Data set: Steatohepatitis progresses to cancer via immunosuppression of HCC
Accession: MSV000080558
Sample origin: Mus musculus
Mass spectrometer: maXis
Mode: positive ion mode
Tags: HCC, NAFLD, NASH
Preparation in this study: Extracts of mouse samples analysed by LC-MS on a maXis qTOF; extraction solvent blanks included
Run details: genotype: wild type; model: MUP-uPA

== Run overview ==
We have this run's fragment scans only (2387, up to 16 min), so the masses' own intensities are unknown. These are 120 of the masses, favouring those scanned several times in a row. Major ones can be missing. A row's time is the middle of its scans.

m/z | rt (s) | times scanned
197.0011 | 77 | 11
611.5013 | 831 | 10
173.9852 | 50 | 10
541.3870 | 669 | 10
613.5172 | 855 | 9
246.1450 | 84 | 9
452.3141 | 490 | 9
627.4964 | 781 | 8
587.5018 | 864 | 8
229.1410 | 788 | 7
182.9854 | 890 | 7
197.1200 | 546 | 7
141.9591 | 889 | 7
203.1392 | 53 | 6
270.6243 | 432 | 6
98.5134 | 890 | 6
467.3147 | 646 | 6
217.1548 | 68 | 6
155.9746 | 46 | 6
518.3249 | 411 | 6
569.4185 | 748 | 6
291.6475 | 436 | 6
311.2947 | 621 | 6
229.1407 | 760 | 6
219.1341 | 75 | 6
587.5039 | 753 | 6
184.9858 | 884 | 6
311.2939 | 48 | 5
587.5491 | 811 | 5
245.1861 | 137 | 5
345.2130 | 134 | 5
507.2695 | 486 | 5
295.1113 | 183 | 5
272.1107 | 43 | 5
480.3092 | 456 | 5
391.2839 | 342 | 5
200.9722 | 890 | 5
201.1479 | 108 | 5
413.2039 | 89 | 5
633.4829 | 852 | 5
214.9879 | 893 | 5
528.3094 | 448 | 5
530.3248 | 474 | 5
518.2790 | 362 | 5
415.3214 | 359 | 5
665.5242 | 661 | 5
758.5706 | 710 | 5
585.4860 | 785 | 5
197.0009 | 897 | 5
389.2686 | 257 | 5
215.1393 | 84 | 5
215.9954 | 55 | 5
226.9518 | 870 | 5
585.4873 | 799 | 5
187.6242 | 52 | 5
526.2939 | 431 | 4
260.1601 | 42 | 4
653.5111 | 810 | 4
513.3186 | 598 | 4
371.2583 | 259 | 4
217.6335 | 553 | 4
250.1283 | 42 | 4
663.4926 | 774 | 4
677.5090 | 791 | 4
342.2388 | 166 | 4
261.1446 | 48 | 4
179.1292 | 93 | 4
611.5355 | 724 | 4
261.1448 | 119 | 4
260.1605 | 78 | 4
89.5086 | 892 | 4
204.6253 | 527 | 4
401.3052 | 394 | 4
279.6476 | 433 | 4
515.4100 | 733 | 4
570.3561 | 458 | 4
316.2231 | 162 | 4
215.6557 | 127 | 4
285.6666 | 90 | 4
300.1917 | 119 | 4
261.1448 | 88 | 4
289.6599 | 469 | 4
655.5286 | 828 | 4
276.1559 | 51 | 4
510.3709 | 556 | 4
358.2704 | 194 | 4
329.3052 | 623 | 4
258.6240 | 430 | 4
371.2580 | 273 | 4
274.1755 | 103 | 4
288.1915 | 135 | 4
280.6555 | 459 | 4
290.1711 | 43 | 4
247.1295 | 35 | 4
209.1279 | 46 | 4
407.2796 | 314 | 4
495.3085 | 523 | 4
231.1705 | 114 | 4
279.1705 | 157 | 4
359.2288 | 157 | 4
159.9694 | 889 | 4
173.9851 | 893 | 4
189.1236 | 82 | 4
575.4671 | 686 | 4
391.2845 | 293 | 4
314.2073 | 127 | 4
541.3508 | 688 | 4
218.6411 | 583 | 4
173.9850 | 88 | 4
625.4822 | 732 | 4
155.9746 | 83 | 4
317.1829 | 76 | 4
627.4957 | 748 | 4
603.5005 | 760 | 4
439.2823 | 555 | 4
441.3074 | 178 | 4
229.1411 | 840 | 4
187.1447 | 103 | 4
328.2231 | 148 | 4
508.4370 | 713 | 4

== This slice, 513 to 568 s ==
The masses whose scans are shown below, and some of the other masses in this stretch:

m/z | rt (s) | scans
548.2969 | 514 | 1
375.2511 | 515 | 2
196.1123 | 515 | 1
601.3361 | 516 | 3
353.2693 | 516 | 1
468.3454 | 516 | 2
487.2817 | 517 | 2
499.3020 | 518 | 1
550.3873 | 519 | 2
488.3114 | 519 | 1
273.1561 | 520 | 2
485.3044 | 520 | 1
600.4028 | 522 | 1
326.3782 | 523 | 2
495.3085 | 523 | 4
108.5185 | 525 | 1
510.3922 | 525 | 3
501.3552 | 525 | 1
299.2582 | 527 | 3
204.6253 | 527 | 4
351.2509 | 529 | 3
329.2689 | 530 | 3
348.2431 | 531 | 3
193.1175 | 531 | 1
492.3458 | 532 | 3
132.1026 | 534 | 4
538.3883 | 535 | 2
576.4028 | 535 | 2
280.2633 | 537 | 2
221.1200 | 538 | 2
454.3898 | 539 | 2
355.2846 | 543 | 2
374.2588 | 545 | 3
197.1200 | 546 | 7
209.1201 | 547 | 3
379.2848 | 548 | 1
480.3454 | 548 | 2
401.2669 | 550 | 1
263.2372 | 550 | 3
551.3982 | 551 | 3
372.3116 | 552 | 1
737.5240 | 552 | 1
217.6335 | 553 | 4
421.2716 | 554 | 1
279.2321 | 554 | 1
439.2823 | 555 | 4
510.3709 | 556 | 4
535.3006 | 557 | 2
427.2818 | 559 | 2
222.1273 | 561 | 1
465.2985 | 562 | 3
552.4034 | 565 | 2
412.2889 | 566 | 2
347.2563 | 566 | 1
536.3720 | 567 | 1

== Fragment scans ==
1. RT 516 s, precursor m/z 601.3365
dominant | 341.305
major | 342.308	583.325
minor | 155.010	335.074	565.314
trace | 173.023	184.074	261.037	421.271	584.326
Composition C27H54O12P+; not identified further.

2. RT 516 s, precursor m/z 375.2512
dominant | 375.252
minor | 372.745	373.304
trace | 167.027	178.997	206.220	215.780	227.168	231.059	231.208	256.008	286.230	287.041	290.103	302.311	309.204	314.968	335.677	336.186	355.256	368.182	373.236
Best ion formula, uncertain: C21H36NaO4+. This scan alone may not settle the call.

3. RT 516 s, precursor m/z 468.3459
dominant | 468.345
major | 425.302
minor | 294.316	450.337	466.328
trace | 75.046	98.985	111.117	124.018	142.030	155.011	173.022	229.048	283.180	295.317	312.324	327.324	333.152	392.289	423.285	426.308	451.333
Neutral losses: H2O to 450.337. Composition C23H51NO6P+; not identified further. This scan alone may not settle the call.

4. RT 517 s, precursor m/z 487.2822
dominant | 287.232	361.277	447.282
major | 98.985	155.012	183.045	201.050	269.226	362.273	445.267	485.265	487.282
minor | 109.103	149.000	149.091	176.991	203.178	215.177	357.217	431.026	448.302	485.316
Best ion formula, uncertain: C25H44O7P+. This scan alone may not settle the call.

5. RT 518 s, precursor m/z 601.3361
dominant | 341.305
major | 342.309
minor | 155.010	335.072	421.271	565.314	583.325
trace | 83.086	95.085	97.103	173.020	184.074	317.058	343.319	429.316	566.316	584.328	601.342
Probably LPI 18:0, C27H53O12P, as [M+H]+. Confidence 0.78.

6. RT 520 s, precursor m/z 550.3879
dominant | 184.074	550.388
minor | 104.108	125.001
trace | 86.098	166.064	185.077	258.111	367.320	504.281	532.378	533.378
Level 3: LPC 20:1 | C28H56NO7P | [M+H]+.

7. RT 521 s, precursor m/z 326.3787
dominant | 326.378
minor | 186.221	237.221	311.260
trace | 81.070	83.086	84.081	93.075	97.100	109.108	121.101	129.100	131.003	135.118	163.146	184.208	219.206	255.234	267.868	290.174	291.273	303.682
Best ion formula, uncertain: C22H48N+. This scan alone may not settle the call.

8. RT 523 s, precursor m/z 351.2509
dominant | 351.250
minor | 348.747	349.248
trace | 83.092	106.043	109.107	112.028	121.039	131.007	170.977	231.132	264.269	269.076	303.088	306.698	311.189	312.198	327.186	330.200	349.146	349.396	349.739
Composition C19H36NaO4+; not identified further. Another ion of the same compound would help confirm this.

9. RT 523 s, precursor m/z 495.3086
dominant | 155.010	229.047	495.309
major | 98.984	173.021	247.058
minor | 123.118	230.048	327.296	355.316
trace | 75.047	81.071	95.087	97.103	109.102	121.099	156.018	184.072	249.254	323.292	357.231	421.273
A weak lead: LPG O-18:2, C24H47O8P, [M+H]+. This scan alone may not settle the call. Confidence 0.54.

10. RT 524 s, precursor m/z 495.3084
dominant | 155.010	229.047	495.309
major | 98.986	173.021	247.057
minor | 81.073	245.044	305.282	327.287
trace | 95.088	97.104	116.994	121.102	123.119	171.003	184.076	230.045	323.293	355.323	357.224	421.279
A weak lead: LPG O-18:2, C24H47O8P, [M+H]+. This scan alone may not settle the call. Confidence 0.54.

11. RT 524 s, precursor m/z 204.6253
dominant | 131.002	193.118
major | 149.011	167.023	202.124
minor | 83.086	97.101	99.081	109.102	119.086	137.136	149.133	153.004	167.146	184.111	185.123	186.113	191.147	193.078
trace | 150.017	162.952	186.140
No confident formula. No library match.

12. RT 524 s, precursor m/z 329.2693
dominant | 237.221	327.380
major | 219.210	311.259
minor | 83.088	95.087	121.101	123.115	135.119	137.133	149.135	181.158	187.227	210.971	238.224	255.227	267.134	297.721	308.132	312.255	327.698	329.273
Neutral losses: H2O to 311.259. Composition C19H37O4+; not identified further.

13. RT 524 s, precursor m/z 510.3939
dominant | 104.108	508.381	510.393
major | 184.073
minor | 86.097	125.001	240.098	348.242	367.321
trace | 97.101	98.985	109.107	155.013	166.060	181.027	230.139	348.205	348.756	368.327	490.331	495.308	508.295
C26H57NO6P+; most likely C26H56NO6P as [M+H]+. No structure assigned. Confidence 0.95. Likely class: Glycerophospholipids.

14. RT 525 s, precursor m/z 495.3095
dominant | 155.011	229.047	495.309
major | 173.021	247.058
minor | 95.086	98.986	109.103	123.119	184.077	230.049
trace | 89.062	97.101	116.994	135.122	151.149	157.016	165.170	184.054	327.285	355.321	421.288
Probably LPG O-18:2, C24H47O8P, as [M+H]+. Confidence 0.73.

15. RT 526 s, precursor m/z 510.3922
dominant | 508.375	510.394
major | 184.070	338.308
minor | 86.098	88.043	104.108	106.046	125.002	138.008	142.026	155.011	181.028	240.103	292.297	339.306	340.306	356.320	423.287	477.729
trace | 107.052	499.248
C26H57NO6P+; most likely C26H56NO6P as [M+H]+. No structure assigned.

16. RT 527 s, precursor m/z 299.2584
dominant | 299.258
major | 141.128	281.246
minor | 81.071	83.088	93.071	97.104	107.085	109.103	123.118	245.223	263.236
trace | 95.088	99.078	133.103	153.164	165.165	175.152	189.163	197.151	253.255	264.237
Composition C18H35O3+; not identified further. This scan alone may not settle the call.

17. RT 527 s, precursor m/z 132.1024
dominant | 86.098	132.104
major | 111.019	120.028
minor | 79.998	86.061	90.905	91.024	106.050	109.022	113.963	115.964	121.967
Neutral losses: CH2O2 to 86.098, C2H6O to 86.061. No confident formula. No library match.

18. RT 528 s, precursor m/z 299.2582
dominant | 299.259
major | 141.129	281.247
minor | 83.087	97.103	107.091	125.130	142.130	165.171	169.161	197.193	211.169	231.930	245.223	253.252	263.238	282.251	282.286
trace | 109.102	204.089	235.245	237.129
Neutral losses: 2 H2O to 263.238. Composition C18H35O3+; not identified further.

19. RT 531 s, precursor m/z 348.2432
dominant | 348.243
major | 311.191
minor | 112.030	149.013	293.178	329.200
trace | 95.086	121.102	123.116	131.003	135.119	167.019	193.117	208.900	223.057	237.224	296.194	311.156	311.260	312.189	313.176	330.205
Low-mass fragments fit 121.102 C9H13+, 95.086 C7H11+. No confident formula. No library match.

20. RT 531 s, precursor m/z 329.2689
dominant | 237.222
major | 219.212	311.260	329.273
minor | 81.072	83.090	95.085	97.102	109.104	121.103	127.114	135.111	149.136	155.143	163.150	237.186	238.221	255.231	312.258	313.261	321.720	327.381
A weak lead: MG 16:1, C19H36O4, [M+H]+. This scan alone may not settle the call. Confidence 0.69.

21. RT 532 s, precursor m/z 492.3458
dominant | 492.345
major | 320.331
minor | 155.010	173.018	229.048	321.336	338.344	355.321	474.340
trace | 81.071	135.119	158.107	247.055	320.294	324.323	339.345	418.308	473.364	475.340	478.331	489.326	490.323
A weak lead: LPE O-20:2, C25H50NO6P, [M+H]+.

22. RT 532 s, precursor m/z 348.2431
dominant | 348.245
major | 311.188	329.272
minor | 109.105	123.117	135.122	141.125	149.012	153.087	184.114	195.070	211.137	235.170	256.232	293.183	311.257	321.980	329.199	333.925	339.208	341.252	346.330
Low-mass fragments fit 123.117 C9H15+. No confident formula. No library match.

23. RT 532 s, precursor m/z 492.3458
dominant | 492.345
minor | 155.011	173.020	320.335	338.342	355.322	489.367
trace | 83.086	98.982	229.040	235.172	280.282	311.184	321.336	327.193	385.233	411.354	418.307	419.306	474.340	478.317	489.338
Composition C25H51NO6P+; not identified further. This scan alone may not settle the call.

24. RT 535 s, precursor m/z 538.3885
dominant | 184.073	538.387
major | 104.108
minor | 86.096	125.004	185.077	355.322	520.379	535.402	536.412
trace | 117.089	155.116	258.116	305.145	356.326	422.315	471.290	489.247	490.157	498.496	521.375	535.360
[M+H]+ of LPC 19:0, C27H56NO7P (rule-based lipid annotation).

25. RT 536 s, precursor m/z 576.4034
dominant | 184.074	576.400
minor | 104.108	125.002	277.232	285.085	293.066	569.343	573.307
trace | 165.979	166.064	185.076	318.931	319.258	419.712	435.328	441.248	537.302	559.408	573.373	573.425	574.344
lysophosphatidylcholine; LPC 22:2; C30H58NO7P; [M+H]+. The chain is known only by its carbons and double bonds.

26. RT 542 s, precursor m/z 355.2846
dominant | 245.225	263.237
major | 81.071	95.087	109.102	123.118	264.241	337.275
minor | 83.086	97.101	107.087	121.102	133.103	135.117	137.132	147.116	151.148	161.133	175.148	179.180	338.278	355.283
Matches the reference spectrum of MG 18:2: C21H38O4, ion [M+H]+. (monoacylglycerol)

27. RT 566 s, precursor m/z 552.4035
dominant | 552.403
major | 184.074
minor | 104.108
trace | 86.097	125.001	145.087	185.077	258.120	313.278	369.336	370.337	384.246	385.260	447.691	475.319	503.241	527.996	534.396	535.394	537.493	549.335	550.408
Fragments are those of a lysophosphatidylcholine. Mass fits LPC 20:0, C28H58NO7P, as [M+H]+.

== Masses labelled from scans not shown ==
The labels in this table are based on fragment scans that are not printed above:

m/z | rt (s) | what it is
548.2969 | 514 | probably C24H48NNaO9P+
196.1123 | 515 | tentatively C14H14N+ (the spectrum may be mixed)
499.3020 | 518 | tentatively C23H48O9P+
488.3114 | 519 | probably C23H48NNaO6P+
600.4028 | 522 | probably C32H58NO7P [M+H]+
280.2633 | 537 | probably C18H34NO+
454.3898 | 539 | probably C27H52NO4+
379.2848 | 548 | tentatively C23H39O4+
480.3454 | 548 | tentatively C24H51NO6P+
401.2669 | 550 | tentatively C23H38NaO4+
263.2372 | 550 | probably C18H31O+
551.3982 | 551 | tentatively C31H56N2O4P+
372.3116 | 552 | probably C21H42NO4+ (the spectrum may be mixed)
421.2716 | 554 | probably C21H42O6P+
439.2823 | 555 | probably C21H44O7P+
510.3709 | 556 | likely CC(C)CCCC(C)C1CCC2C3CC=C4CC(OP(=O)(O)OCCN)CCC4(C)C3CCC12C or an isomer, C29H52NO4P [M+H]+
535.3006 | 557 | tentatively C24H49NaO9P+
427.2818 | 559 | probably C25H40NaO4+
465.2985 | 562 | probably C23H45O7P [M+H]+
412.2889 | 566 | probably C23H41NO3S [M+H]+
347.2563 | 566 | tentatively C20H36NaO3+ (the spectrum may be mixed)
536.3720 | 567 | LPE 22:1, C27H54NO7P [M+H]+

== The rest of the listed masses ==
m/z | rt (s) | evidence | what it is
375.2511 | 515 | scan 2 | tentatively C21H36NaO4+
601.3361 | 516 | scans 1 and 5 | likely LPI 18:0, C27H53O12P [M+H]+
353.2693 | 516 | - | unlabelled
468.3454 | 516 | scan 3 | probably C23H51NO6P+
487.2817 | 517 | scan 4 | tentatively C25H44O7P+
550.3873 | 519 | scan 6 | LPC 20:1, C28H56NO7P [M+H]+
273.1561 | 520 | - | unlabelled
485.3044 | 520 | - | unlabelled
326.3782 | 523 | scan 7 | tentatively C22H48N+
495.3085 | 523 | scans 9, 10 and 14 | likely LPG O-18:2, C24H47O8P [M+H]+
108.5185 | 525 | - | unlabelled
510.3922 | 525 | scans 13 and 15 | probably C26H56NO6P [M+H]+
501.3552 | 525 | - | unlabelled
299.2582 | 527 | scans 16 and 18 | probably C18H35O3+
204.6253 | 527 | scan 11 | unlabelled
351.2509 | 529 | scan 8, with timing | probably [M+Na]+ of the molecule that gives 329.2689 (tentatively MG 16:1)
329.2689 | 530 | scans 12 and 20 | tentatively MG 16:1, C19H36O4 [M+H]+
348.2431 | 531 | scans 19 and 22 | unlabelled
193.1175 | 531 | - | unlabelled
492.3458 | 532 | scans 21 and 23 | tentatively LPE O-20:2, C25H50NO6P [M+H]+
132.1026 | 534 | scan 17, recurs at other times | unlabelled (perhaps background, or a peak's tail)
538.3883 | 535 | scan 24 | LPC 19:0, C27H56NO7P [M+H]+
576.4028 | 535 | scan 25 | LPC 22:2, C30H58NO7P [M+H]+
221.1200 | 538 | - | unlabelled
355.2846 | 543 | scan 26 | putatively MG 18:2, C21H38O4 [M+H]+
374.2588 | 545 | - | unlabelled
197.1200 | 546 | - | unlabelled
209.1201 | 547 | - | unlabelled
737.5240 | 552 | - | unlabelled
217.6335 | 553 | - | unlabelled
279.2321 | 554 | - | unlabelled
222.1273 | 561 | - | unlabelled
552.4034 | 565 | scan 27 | LPC 20:0, C28H58NO7P [M+H]+

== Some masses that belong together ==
- At 530 s, 2 masses probably come from one molecule, tentatively MG 16:1 (C19H36O4): 329.2689 [M+H]+ and 351.2509 [M+Na]+.